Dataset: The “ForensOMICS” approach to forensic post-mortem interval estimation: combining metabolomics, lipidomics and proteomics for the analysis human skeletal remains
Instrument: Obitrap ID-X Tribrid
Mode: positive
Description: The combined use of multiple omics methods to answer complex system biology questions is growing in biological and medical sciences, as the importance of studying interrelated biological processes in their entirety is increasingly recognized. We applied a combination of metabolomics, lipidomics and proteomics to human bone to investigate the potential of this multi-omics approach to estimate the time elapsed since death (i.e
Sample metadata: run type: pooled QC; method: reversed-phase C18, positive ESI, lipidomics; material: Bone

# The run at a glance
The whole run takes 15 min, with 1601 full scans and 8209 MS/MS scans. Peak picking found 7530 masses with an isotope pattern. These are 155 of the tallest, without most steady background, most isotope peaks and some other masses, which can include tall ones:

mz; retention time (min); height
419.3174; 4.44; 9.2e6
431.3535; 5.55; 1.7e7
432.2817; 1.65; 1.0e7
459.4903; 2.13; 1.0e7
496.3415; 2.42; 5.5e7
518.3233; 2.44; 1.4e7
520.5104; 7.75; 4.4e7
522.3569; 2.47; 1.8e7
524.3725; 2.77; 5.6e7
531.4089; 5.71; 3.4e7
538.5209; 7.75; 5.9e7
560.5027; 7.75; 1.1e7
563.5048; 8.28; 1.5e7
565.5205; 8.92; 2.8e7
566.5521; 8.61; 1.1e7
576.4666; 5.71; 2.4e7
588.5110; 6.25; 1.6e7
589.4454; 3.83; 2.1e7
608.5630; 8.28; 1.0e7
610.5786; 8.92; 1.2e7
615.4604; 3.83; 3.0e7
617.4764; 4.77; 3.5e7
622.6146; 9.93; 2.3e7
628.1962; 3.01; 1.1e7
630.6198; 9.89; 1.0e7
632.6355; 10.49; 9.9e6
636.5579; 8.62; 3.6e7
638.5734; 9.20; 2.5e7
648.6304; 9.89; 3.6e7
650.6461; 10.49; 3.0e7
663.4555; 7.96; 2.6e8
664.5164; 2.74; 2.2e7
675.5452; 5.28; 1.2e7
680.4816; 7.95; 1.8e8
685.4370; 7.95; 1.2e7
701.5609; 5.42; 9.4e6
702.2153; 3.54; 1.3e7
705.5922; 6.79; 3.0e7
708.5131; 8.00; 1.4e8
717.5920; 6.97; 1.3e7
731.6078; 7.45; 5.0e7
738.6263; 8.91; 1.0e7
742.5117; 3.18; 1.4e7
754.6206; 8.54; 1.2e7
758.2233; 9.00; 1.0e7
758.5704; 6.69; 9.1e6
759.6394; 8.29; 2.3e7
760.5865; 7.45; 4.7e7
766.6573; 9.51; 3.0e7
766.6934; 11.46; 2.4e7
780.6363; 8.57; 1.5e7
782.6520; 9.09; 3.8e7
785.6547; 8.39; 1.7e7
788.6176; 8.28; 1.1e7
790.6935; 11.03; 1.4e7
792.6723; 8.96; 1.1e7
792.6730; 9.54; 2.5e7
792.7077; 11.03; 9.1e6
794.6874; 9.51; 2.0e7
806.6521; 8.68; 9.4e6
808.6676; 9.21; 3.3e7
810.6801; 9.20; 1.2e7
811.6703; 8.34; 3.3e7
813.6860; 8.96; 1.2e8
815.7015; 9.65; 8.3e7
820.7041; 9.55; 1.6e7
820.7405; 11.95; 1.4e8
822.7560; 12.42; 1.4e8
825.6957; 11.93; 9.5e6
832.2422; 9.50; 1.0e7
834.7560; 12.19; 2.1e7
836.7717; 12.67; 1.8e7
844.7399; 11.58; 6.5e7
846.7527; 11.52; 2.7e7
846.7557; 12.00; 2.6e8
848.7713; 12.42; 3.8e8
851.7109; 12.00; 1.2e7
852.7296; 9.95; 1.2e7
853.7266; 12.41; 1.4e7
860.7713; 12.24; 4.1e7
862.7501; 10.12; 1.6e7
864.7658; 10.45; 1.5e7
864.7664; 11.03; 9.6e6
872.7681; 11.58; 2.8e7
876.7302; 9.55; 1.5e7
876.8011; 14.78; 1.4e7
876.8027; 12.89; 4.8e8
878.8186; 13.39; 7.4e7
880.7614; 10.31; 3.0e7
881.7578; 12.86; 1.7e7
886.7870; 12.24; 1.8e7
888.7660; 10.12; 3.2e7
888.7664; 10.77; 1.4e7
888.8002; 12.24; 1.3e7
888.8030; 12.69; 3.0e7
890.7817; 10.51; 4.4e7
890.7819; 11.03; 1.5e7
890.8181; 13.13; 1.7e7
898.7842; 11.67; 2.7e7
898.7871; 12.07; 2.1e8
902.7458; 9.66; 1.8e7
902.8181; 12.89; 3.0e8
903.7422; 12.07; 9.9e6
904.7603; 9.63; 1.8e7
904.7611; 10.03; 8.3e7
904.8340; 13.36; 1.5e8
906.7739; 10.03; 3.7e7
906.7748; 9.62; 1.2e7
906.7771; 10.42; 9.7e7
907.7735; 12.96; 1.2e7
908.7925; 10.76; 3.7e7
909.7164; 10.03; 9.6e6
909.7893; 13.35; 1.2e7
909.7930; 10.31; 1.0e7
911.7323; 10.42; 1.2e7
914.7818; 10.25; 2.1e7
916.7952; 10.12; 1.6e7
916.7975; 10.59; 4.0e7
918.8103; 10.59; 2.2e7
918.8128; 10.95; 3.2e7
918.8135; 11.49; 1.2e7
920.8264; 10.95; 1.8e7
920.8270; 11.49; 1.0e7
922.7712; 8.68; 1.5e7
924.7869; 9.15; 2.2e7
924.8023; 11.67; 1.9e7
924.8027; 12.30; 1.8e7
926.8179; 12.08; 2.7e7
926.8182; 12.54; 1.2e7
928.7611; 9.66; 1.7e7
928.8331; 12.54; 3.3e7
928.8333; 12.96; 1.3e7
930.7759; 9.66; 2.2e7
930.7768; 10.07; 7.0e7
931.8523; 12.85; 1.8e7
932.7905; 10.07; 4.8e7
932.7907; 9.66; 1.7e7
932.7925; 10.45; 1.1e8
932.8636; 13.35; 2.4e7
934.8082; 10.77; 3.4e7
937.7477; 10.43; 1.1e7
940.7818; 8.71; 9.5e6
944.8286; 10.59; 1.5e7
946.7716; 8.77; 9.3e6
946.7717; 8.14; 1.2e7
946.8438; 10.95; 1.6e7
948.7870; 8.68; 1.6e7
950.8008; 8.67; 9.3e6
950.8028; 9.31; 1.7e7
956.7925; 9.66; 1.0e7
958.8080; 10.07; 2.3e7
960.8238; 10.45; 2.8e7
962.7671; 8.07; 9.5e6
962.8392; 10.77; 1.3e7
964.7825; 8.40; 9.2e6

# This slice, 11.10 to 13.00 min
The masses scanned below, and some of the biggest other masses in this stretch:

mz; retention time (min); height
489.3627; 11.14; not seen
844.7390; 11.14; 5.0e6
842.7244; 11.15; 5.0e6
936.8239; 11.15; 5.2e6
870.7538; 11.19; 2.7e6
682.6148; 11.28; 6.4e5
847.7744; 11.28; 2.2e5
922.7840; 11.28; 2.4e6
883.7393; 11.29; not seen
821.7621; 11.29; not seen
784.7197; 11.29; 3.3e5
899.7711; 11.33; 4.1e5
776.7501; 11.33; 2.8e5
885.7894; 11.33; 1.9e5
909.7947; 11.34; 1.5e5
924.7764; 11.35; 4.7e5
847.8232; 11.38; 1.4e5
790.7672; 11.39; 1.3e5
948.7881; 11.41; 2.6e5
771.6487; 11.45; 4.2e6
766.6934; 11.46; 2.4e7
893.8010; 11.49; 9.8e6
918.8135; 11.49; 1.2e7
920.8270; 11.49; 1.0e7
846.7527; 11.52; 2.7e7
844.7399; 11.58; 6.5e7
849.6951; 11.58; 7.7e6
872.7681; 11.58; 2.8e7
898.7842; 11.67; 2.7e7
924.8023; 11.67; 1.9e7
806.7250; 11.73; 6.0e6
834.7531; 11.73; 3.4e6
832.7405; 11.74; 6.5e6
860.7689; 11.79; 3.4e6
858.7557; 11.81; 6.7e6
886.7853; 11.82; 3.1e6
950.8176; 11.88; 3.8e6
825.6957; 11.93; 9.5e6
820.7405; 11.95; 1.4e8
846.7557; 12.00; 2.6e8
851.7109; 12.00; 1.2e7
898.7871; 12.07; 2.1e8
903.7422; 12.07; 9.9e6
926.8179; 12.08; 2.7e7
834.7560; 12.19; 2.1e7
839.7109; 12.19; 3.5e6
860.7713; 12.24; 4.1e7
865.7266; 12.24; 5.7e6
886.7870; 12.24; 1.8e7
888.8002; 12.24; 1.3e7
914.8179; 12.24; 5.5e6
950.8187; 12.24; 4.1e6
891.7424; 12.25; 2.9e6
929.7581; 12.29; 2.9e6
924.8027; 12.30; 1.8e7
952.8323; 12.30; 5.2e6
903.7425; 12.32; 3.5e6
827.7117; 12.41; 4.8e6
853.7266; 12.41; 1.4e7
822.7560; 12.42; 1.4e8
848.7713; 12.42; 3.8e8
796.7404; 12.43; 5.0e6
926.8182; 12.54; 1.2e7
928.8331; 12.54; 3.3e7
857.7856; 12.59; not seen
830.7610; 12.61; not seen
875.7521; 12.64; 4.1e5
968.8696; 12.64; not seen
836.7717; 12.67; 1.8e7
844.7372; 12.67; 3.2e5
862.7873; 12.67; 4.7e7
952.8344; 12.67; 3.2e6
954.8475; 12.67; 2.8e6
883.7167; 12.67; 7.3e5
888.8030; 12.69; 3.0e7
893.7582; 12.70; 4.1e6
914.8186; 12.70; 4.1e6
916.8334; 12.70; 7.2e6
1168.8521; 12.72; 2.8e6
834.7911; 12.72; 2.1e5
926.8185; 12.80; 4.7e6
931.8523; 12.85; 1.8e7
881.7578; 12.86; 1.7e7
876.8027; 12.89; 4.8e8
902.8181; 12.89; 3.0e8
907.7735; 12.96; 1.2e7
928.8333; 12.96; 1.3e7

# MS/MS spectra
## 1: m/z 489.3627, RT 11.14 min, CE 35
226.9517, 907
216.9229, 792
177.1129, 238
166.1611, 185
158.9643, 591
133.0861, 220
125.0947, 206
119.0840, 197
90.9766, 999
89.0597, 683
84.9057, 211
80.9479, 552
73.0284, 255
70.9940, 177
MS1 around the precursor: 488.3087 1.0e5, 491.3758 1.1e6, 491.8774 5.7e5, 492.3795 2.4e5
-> Low-mass fragments fit 89.0597 C4H9O2+, 73.0284 C3H5O2+. Formula: undetermined. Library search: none.

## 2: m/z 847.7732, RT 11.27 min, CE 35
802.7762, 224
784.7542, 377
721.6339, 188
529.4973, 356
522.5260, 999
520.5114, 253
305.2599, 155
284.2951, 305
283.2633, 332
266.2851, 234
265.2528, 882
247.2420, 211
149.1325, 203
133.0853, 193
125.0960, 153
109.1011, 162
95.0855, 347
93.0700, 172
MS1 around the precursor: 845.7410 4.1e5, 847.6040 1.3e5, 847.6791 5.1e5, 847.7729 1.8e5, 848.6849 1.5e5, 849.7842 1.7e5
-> Low-mass fragments fit 149.1325 C11H17+, 125.0960 C8H13O+, 109.1011 C8H13+, 95.0855 C7H11+, 93.0700 C7H9+. Formula: undetermined. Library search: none. The spectrum may be mixed.

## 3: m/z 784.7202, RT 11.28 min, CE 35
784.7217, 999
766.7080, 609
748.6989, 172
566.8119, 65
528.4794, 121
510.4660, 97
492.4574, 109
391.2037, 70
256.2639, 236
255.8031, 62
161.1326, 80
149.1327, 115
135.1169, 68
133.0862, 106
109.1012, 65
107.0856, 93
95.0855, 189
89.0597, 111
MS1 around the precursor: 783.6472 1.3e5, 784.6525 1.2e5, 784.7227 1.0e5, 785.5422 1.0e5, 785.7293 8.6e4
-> Tentatively the lipid Cer 51:5;O3 (C51H93NO4, [M+H]+). Confidence 0.65. The spectrum may be mixed.
Fragment ions:
- 784.7217 C51H94NO4+ precursor
- 766.7080 C51H92NO3+
- 748.6989 C51H90NO2+
- 528.4794 C35H62NO2+
- 510.4660 C35H60NO+
- 256.2639 C16H34NO+
- 161.1326 C12H17+
- 149.1327 C11H17+
- 135.1169 C10H15+
- 109.1012 C8H13+
- 107.0856 C8H11+
- 95.0855 C7H11+

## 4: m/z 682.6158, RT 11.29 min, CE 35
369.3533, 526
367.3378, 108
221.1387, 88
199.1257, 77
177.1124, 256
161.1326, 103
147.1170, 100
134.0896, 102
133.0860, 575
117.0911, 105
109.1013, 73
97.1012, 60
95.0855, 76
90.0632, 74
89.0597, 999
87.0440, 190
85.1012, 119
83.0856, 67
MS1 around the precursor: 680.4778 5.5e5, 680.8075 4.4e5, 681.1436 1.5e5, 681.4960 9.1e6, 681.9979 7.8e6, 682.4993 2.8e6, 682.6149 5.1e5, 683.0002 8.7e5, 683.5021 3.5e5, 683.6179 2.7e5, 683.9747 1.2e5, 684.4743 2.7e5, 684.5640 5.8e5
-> Probably CE 18:2;O, C45H76O3, as [M+NH4]+. Confidence 0.72. The spectrum may be mixed.
Fragment ions:
- 369.3533 C27H45+
- 161.1326 C12H17+
- 147.1170 C11H15+
- 117.0911 C6H13O2+
- 109.1013 C8H13+
- 97.1012 C7H13+
- 95.0855 C7H11+
- 87.0440 C4H7O2+
- 85.1012 C6H13+
- 83.0856 C6H11+

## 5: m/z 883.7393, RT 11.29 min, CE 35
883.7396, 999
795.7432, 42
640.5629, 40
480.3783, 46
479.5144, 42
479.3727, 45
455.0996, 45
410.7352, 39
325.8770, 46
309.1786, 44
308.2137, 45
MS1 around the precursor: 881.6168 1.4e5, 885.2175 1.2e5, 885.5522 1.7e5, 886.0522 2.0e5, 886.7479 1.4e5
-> Ion formula probably C54H100NaO7+.
Fragment ions:
- 883.7396 C54H100NaO7+ precursor
- 795.7432 C50H99O6+
- 308.2137 C22H28O+•

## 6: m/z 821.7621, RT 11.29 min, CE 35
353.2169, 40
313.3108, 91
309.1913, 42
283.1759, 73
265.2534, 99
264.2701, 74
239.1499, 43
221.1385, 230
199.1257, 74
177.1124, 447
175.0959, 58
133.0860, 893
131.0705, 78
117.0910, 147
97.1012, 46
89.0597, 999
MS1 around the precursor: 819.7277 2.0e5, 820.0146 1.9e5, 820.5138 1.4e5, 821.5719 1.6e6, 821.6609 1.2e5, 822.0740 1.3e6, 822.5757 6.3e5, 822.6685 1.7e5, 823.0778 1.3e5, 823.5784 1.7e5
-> Ion formula probably C52H101O6+.
Fragment ions:
- 313.3108 C20H41O2+
- 265.2534 C18H33O+
- 239.1499 C10H23O6+
- 175.0959 C8H15O4+
- 131.0705 C6H11O3+
- 117.0910 C6H13O2+
- 97.1012 C7H13+

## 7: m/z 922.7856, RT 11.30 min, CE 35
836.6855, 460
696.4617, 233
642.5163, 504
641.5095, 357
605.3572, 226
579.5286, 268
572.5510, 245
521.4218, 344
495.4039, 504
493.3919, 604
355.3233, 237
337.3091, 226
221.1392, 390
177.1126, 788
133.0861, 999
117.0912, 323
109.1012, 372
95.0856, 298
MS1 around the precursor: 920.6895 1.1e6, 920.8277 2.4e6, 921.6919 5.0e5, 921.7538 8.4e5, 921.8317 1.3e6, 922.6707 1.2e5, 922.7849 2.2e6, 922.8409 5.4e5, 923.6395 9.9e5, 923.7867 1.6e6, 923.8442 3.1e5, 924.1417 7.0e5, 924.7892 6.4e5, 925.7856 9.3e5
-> Ion formula probably C59H104NO6+. Confidence 0.56.
Fragment ions:
- 836.6855 C54H92O6+•
- 572.5510 C39H72O2+•
- 521.4218 C32H57O5+
- 495.4039 C30H55O5+
- 493.3919 C33H51NO2+•
- 355.3233 C25H41N+•
- 337.3091 C22H41O2+
- 117.0912 C6H13O2+
- 109.1012 C8H13+
- 95.0856 C7H11+

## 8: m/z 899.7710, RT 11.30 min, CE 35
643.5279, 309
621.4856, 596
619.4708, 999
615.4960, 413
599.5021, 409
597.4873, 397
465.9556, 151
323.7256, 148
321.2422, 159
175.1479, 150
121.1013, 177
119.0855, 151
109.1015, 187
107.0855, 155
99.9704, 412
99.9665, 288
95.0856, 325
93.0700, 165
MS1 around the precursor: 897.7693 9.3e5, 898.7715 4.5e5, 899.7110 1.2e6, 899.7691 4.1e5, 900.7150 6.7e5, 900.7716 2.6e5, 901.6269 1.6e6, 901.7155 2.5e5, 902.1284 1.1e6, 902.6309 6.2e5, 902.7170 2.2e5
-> Ion formula probably C57H103O7+. Another ion of the same compound would help confirm this. The spectrum may be mixed.

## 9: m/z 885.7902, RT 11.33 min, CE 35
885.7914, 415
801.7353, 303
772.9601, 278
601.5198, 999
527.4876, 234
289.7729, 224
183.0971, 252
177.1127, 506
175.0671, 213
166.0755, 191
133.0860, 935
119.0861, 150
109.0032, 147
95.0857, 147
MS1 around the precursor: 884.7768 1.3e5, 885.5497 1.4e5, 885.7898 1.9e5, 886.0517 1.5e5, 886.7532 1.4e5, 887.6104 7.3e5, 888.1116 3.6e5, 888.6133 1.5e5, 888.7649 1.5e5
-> Ion formula probably C57H105O6+. The spectrum may be mixed.
Fragment ions:
- 885.7914 C57H105O6+ precursor
- 801.7353 C52H97O5+
- 601.5198 C39H69O4+
- 119.0861 C9H11+
- 95.0857 C7H11+

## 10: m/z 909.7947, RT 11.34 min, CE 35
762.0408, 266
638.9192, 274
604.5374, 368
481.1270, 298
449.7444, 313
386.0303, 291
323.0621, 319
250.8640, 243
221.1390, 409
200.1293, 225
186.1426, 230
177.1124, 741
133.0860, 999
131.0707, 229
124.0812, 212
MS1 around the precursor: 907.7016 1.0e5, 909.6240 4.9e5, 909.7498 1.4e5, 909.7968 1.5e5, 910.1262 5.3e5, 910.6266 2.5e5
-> Ion formula probably C59H105O6+. A better scan would help confirm this. The spectrum may be mixed.

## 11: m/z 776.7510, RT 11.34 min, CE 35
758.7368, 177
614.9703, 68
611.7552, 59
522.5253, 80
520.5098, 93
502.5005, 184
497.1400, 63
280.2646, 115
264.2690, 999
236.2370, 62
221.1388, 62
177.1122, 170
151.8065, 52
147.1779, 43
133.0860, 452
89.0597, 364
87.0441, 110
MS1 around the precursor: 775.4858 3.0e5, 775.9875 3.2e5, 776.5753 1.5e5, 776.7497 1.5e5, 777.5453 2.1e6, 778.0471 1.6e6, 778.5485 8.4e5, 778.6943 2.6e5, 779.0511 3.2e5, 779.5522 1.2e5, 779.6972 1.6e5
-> Tentatively CCCCCCCCCCCCCC=CC(O)C(COC(=O)CCCCCCCCCCCCCCC)NC(=O)CCCCCCCCCCCCCCC or a related isomer (C50H97NO4, [M+H]+). Confidence 0.52. Likely class: Fatty Acyls.
Fragment ions:
- 758.7368 C50H96NO3+
- 522.5253 C34H68NO2+
- 520.5098 C34H66NO2+
- 502.5005 C34H64NO+
- 280.2646 C18H34NO+
- 264.2690 C18H34N+
- 236.2370 C16H30N+
- 87.0441 C4H7O2+

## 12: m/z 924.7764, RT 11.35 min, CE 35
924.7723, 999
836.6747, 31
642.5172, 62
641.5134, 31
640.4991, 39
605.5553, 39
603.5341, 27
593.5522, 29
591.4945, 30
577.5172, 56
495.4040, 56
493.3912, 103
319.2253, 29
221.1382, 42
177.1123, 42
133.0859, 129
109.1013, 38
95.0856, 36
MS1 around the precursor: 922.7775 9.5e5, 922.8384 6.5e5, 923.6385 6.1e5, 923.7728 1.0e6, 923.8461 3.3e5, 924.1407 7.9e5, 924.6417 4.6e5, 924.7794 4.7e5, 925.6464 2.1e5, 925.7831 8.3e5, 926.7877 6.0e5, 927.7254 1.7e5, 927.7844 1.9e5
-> Ion formula probably C57H104NaO7+. The spectrum may be mixed.

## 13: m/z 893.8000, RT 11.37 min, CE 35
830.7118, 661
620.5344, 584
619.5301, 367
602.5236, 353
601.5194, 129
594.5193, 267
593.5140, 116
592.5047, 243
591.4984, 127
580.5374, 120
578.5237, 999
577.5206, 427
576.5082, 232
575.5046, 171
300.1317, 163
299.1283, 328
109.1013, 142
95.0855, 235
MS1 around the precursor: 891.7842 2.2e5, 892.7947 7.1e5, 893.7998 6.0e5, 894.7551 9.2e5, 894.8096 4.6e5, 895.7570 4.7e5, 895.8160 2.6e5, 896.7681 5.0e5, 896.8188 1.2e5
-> Ion formula C55H106NO7+; adduct and structure open. The selected precursor is its M+1 isotope peak.

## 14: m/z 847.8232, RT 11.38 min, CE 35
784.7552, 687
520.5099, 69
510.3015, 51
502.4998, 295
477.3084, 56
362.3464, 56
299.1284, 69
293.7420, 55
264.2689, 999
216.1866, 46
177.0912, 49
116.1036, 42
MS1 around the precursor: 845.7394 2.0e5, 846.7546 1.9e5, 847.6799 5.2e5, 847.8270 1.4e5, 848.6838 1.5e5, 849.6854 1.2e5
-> Ion formula probably C54H107N2O4+. Confidence 0.65. The spectrum may be mixed.
Possible structures for C54H103NO4 [M+NH4]+ (probability):
- CCCCCCCCC=CCCCCCCCCCC(=O)OCC(NC(=O)CCCCCCCCCCCCCCC)C(O)C=CCCCCCCCCCCCCC (in silico), p=0.18
- none of these, p=0.82
Fragment ions:
- 784.7552 C52H98NO3+
- 520.5099 C34H66NO2+
- 502.4998 C34H64NO+
- 264.2689 C18H34N+
- 177.0912 C11H13O2+

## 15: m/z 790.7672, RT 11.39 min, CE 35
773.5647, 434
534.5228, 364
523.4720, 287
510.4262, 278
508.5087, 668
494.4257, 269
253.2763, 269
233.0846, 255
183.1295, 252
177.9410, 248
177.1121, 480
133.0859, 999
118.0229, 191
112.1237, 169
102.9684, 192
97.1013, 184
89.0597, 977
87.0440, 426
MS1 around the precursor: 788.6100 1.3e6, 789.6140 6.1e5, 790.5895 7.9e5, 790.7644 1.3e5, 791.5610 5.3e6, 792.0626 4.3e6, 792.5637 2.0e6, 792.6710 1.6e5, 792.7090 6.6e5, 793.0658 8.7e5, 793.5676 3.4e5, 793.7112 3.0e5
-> Low-mass fragments fit 97.1013 C7H13+, 89.0597 C4H9O2+, 87.0440 C4H7O2+. Formula: undetermined. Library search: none. The spectrum may be mixed.

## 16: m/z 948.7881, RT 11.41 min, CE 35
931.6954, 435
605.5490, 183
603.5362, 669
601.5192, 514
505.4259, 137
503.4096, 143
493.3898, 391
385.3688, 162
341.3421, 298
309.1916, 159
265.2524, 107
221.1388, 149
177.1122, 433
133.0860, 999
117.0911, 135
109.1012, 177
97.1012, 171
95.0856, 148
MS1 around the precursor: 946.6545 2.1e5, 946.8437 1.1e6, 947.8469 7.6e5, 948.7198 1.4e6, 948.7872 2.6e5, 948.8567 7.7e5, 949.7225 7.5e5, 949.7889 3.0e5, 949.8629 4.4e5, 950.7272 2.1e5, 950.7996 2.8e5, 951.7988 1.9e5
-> Low-mass fragments fit 117.0911 C6H13O2+, 109.1012 C8H13+, 97.1012 C7H13+, 95.0856 C7H11+. Formula: undetermined. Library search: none. The spectrum may be mixed.

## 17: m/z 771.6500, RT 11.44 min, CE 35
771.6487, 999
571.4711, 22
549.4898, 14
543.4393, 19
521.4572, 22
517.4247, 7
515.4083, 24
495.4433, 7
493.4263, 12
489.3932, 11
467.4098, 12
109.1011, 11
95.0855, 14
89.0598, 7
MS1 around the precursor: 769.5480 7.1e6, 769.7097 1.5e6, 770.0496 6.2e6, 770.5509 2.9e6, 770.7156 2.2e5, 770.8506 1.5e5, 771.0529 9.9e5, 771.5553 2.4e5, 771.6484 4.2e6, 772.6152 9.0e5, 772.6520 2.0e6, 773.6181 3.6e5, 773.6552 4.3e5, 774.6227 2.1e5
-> Ion C47H88NaO6+, likely [M+Na]+ of C47H88O6; structure open. Confidence 0.90. Likely class: Glycerolipids.
Fragment ions:
- 771.6487 C47H88NaO6+ precursor
- 571.4711 C35H64NaO4+
- 549.4898 C35H65O4+
- 543.4393 C33H60NaO4+
- 521.4572 C33H61O4+
- 515.4083 C31H56NaO4+
- 493.4263 C31H57O4+
- 467.4098 C29H55O4+
- 109.1011 C8H13+
- 95.0855 C7H11+

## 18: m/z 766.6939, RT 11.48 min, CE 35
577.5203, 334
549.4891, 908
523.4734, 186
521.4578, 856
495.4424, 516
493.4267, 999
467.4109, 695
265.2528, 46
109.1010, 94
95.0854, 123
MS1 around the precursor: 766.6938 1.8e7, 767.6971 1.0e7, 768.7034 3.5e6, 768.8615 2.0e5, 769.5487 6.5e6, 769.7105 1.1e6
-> Appears at about the same time as scan 17, and together they fit one molecule, C47H88O6, as [M+Na]+ there and [M+NH4]+ here. [M+NH4]+ of TG 44:1, C47H88O6 (rule-based lipid annotation).
Fragment ions:
- 577.5203 C37H69O4+
- 549.4891 C35H65O4+
- 523.4734 C33H63O4+
- 521.4578 C33H61O4+
- 495.4424 C31H59O4+
- 493.4267 C31H57O4+
- 467.4109 C29H55O4+
- 265.2528 C18H33O+
- 109.1010 C8H13+
- 95.0854 C7H11+

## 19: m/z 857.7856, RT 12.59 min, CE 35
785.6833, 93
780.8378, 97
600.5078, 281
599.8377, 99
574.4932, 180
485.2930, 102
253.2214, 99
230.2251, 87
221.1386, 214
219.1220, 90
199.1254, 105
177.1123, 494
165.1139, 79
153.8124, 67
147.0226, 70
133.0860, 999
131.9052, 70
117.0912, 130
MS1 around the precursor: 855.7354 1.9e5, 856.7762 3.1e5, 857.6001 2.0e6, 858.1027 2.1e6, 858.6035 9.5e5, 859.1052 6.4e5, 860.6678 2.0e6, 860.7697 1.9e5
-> Low-mass fragments fit 117.0912 C6H13O2+. Formula: undetermined. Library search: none.

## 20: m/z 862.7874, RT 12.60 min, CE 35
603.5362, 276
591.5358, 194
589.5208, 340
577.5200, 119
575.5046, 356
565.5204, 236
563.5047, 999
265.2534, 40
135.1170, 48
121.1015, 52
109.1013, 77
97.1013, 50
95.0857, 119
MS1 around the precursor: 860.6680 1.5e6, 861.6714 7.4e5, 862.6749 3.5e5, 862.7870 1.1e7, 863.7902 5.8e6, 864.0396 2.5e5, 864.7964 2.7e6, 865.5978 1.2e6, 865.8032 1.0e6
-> Level 3: TG 51:2 | C54H100O6 | [M+NH4]+. Only the total of carbons and double bonds is known.
Fragment ions:
- 603.5362 C39H71O4+
- 591.5358 C38H71O4+
- 589.5208 C38H69O4+
- 577.5200 C37H69O4+
- 575.5046 C37H67O4+
- 565.5204 C36H69O4+
- 563.5047 C36H67O4+
- 265.2534 C18H33O+
- 135.1170 C10H15+
- 121.1015 C9H13+
- 109.1013 C8H13+
- 97.1013 C7H13+
- 95.0857 C7H11+

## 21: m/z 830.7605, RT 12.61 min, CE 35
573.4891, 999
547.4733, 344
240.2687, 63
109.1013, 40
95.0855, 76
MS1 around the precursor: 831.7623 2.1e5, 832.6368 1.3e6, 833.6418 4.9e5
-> Ion formula probably C53H100NO5+.
Fragment ions:
- 573.4891 C37H65O4+
- 547.4733 C35H63O4+
- 240.2687 C16H34N+
- 109.1013 C8H13+
- 95.0855 C7H11+

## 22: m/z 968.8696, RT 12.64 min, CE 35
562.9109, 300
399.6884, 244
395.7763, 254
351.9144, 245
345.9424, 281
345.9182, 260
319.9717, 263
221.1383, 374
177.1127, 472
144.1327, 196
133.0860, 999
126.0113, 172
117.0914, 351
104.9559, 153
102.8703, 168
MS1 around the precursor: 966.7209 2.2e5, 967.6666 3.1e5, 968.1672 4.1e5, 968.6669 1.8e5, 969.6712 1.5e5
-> Ion formula C62H114NO6+; adduct and structure open. A better scan would help confirm this.

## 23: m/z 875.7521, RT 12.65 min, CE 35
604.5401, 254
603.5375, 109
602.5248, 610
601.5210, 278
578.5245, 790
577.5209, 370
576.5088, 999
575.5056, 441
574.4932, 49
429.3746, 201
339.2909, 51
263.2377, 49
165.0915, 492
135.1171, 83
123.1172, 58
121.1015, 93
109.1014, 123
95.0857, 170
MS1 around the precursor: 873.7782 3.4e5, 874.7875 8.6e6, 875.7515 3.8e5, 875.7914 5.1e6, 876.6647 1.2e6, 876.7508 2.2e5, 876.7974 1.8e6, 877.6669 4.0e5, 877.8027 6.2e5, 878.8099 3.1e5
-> Ion formula probably C58H99O5+. Another ion of the same compound would help confirm this. Confidence 0.67. The spectrum may be mixed.
Fragment ions:
- 604.5401 C39H72O4+•
- 603.5375 C39H71O4+
- 602.5248 C39H70O4+•
- 601.5210 C39H69O4+
- 577.5209 C37H69O4+
- 575.5056 C37H67O4+
- 429.3746 C29H49O2+
- 339.2909 C21H39O3+
- 263.2377 C18H31O+
- 165.0915 C10H13O2+
- 135.1171 C10H15+
- 123.1172 C9H15+
- 121.1015 C9H13+
- 109.1014 C8H13+
- 95.0857 C7H11+

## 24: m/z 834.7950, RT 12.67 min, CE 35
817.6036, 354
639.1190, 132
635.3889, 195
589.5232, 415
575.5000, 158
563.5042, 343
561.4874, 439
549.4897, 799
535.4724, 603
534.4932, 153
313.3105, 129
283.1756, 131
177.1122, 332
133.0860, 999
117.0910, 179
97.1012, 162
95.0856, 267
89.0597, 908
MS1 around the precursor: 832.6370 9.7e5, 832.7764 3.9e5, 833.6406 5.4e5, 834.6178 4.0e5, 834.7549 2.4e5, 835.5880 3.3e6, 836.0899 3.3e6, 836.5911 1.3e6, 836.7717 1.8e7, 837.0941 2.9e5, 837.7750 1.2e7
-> Ion formula probably C53H104NO5+.
Fragment ions:
- 563.5042 C36H67O4+
- 549.4897 C35H65O4+
- 535.4724 C34H63O4+
- 313.3105 C20H41O2+
- 117.0910 C6H13O2+
- 97.1012 C7H13+
- 95.0856 C7H11+

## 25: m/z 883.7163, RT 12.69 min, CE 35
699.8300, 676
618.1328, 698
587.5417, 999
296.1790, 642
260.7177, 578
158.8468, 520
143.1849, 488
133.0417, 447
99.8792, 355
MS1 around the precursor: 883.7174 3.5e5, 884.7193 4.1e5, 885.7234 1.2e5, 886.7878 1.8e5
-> Appears at about the same time as scan 20, and the two masses fit one molecule, C54H100O6, as [M+NH4]+ there and [M+K]+ here. So this ion is probably C54H100KO6+.

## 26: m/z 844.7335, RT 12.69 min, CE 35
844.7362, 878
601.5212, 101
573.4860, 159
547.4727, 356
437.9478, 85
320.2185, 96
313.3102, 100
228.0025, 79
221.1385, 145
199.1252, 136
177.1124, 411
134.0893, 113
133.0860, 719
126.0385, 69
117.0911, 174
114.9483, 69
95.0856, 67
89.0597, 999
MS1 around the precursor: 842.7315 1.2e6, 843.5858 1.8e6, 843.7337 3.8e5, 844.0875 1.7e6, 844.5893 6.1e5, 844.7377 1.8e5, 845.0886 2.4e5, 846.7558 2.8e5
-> Ion formula probably C51H99NNaO6+. Another ion of the same compound would help confirm this. Confidence 0.78. The spectrum may be mixed.
Fragment ions:
- 844.7362 C51H99NNaO6+ precursor
- 573.4860 C35H66NaO4+
- 547.4727 C35H63O4+
- 320.2185 C17H31NNaO3+
- 313.3102 C20H41O2+
- 117.0911 C6H13O2+
- 95.0856 C7H11+

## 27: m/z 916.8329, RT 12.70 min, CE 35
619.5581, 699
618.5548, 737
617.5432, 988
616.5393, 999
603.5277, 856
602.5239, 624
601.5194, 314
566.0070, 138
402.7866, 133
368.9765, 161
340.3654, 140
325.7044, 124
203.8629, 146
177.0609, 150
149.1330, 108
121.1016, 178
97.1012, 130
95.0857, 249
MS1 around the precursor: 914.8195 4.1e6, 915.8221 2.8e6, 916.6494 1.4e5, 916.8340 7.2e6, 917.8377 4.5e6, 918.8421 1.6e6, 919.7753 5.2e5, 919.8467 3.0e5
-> Ion formula C58H110NO6+; adduct and structure open.

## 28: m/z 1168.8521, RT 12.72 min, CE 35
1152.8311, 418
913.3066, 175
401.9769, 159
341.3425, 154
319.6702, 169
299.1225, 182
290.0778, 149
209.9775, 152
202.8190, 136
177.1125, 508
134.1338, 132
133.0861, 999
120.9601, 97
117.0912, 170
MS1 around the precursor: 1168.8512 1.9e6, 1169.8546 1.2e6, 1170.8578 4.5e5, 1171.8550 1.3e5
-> Tentatively CCCCCCCCCCCCCCCCCCOCCOCCOCCOCCOCCOCCOCCOCCOCCOCCOCCOCCOCCOCCOCCOCCOCCOCCOCCOCCO or a related isomer (C58H118O21, [M+NH4]+). A better scan would help confirm this. Confidence 0.51.
Fragment ions:
- 341.3425 C22H45O2+
- 290.0778 C15H14O6+•
- 117.0912 C6H13O2+

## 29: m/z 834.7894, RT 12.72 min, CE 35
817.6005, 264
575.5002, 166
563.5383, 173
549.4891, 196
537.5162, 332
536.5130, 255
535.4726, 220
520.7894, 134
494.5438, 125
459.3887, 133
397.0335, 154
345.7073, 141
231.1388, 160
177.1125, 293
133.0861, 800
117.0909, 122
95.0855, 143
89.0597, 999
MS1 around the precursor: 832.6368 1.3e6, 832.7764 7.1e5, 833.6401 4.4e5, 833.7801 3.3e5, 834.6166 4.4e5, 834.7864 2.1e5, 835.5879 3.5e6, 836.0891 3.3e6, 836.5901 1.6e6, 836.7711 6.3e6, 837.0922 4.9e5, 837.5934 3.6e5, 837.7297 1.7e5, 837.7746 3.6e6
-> Ion formula probably C53H104NO5+. The spectrum may be mixed.
Fragment ions:
- 563.5383 C37H71O3+
- 549.4891 C35H65O4+
- 535.4726 C34H63O4+
- 231.1388 C15H19O2+
- 117.0909 C6H13O2+
- 95.0855 C7H11+

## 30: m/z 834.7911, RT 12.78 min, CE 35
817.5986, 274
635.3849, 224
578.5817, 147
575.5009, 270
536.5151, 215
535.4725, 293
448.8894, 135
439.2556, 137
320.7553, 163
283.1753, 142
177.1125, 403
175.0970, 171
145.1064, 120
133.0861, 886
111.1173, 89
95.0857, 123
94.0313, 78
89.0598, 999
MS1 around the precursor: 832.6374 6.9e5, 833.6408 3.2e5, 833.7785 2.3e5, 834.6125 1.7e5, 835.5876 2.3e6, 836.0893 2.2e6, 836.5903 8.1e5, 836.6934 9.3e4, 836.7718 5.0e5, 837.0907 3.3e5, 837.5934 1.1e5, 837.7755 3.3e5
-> Ion formula probably C53H104NO5+.
Fragment ions:
- 535.4725 C34H63O4+
- 175.0970 C8H15O4+
- 111.1173 C8H15+
- 95.0857 C7H11+

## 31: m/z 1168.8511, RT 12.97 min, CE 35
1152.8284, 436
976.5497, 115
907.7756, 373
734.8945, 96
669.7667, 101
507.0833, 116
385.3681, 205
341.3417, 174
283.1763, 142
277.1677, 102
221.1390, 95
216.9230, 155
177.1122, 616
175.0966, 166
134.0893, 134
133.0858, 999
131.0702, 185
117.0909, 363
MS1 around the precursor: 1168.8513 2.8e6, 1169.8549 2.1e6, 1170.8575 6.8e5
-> Tentatively CCCCCCCCCCCCCCCCCCOCCOCCOCCOCCOCCOCCOCCOCCOCCOCCOCCOCCOCCOCCOCCOCCOCCOCCOCCOCCO or a related isomer (C58H118O21, [M+NH4]+). Confidence 0.50.
Possible structures for C58H118O21 [M+NH4]+ (probability):
- CCCCCCCCCCCCCCCCCCOCCOCCOCCOCCOCCOCCOCCOCCOCCOCCOCCOCCOCCOCCOCCOCCOCCOCCOCCOCCO, p=0.40
- CCCCCCCCCCCCCCCCCCCCOCCOCCOCCOCCOCCOCCOCCOCCOCCOCCOCCOCCOCCOCCOCCOCCOCCOCCOCCOO, p=0.05
- none of these, p=0.55
Fragment ions:
- 385.3681 C24H49O3+
- 341.3417 C22H45O2+
- 283.1763 C12H27O7+
- 277.1677 C16H23NO3+•
- 221.1390 C10H21O5+
- 175.0966 C8H15O4+
- 131.0702 C6H11O3+
- 117.0909 C6H13O2+

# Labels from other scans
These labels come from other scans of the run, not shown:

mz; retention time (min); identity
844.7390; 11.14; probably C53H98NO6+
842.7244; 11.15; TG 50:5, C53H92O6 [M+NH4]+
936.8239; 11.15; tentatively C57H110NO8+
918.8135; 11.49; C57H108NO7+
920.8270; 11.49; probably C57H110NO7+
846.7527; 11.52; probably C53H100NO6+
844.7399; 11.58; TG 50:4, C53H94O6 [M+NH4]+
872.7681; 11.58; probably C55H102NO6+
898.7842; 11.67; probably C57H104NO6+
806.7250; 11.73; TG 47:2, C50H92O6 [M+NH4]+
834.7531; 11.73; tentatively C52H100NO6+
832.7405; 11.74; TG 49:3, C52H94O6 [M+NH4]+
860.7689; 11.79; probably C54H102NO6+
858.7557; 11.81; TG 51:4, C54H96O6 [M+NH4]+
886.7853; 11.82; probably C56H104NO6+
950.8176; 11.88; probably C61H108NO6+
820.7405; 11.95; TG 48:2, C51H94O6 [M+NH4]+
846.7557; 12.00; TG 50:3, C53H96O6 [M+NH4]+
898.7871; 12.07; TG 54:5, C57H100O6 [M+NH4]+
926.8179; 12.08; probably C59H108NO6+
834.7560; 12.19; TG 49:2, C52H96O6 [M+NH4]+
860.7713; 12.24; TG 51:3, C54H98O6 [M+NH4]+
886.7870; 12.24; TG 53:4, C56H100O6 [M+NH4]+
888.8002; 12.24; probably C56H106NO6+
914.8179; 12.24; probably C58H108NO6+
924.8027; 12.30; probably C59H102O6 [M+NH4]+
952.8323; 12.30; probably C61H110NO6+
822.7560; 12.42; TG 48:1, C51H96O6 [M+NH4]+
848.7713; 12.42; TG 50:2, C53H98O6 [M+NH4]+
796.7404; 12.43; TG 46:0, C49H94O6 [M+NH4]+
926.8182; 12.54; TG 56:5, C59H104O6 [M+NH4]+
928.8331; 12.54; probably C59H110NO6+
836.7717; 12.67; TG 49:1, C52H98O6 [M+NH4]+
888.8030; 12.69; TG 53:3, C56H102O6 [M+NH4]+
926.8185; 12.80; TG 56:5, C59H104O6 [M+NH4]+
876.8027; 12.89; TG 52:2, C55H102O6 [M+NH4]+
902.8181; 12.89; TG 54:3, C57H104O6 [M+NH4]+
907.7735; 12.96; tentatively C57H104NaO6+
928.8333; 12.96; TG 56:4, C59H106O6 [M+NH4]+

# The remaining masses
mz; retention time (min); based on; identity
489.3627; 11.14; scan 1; unknown
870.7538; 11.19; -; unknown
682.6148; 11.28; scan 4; likely CE 18:2;O, C45H76O3 [M+NH4]+ (the spectrum may be mixed)
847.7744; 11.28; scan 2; unknown
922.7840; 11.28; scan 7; tentatively C59H104NO6+
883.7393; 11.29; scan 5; tentatively C54H100NaO7+ (not in the survey scan, so doubtful)
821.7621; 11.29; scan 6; tentatively C52H101O6+ (not in the survey scan, so doubtful)
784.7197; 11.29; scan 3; tentatively Cer 51:5;O3, C51H93NO4 [M+H]+ (the spectrum may be mixed)
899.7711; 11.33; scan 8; tentatively C57H103O7+ (the spectrum may be mixed)
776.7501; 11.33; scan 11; tentatively CCCCCCCCCCCCCC=CC(O)C(COC(=O)CCCCCCCCCCCCCCC)NC(=O)CCCCCCCCCCCCCCC or an isomer, C50H97NO4 [M+H]+
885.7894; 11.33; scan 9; tentatively C57H105O6+ (the spectrum may be mixed)
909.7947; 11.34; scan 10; tentatively C59H105O6+ (the spectrum may be mixed)
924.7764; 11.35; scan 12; perhaps an isotope peak of C57H104NaO7+
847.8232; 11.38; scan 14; tentatively C54H107N2O4+ (the spectrum may be mixed)
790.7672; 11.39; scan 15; unknown
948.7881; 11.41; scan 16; unknown
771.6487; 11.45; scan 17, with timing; probably [M+Na]+ of the molecule that gives 766.6934 (TG 44:1)
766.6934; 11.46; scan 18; TG 44:1, C47H88O6 [M+NH4]+
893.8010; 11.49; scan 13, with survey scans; probably an isotope peak of 892.7977
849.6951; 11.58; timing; probably [M+Na]+ of the molecule that gives 844.7399 (TG 50:4)
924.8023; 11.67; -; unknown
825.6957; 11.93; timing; probably [M+Na]+ of the molecule that gives 820.7405 (TG 48:2)
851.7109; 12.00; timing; probably [M+Na]+ of the molecule that gives 846.7557 (TG 50:3)
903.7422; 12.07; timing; probably [M+Na]+ of the molecule that gives 898.7871 (TG 54:5)
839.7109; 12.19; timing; probably [M+Na]+ of the molecule that gives 834.7560 (TG 49:2)
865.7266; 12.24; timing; probably [M+Na]+ of the molecule that gives 860.7713 (TG 51:3)
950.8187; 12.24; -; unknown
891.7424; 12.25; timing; probably [M+Na]+ of the molecule that gives 886.7870 (TG 53:4)
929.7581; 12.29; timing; probably [M+Na]+ of the molecule that gives 924.8027 (C59H102O6)
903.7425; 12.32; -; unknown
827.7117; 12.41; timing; probably [M+Na]+ of the molecule that gives 822.7560 (TG 48:1)
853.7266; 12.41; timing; probably [M+Na]+ of the molecule that gives 848.7713 (TG 50:2)
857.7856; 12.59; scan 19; unknown
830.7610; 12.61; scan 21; tentatively C53H100NO5+ (not in the survey scan, so doubtful)
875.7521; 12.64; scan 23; tentatively C58H99O5+ (the spectrum may be mixed)
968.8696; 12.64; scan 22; probably C62H114NO6+ (not in the survey scan, so doubtful)
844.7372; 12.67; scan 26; tentatively C51H99NNaO6+ (the spectrum may be mixed)
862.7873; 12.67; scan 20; TG 51:2, C54H100O6 [M+NH4]+
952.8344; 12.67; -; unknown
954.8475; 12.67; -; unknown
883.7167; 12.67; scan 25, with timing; probably [M+K]+ of the molecule that gives 862.7873 (TG 51:2)
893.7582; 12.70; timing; probably [M+Na]+ of the molecule that gives 888.8030 (TG 53:3)
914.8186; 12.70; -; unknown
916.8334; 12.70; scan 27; probably C58H110NO6+
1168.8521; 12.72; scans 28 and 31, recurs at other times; tentatively CCCCCCCCCCCCCCCCCCOCCOCCOCCOCCOCCOCCOCCOCCOCCOCCOCCOCCOCCOCCOCCOCCOCCOCCOCCOCCO or an isomer, C58H118O21 [M+NH4]+, usually a lab contaminant (perhaps background, or a peak's tail)
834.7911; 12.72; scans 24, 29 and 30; tentatively C53H104NO5+
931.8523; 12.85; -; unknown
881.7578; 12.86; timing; probably [M+Na]+ of the molecule that gives 876.8027 (TG 52:2)

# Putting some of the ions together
- At 11.46 min, 2 masses probably come from one molecule, TG 44:1 (C47H88O6): 766.6934 [M+NH4]+ and 771.6487 [M+Na]+.
- At 11.58 min, 2 masses probably come from one molecule, TG 50:4 (C53H94O6): 844.7399 [M+NH4]+ and 849.6951 [M+Na]+.
- At 11.95 min, 2 masses probably come from one molecule, TG 48:2 (C51H94O6): 820.7405 [M+NH4]+ and 825.6957 [M+Na]+.
- At 12.00 min, 2 masses probably come from one molecule, TG 50:3 (C53H96O6): 846.7557 [M+NH4]+ and 851.7109 [M+Na]+.
- At 12.07 min, 2 masses probably come from one molecule, TG 54:5 (C57H100O6): 898.7871 [M+NH4]+ and 903.7422 [M+Na]+.
- At 12.19 min, 2 masses probably come from one molecule, TG 49:2 (C52H96O6): 834.7560 [M+NH4]+ and 839.7109 [M+Na]+.
- At 12.24 min, 2 masses probably come from one molecule, TG 51:3 (C54H98O6): 860.7713 [M+NH4]+ and 865.7266 [M+Na]+.
- At 12.24 min, 2 masses probably come from one molecule, TG 53:4 (C56H100O6): 886.7870 [M+NH4]+ and 891.7424 [M+Na]+.
- At 12.30 min, 2 masses probably come from one molecule, C59H102O6: 924.8027 [M+NH4]+ and 929.7581 [M+Na]+.
- At 12.42 min, 2 masses probably come from one molecule, TG 50:2 (C53H98O6): 848.7713 [M+NH4]+ and 853.7266 [M+Na]+.
- At 12.42 min, 2 masses probably come from one molecule, TG 48:1 (C51H96O6): 822.7560 [M+NH4]+ and 827.7117 [M+Na]+.
- At 12.67 min, 2 masses probably come from one molecule, TG 51:2 (C54H100O6): 862.7873 [M+NH4]+ and 883.7167 [M+K]+.
- At 12.69 min, 2 masses probably come from one molecule, TG 53:3 (C56H102O6): 888.8030 [M+NH4]+ and 893.7582 [M+Na]+.
- At 12.89 min, 2 masses probably come from one molecule, TG 52:2 (C55H102O6): 876.8027 [M+NH4]+ and 881.7578 [M+Na]+.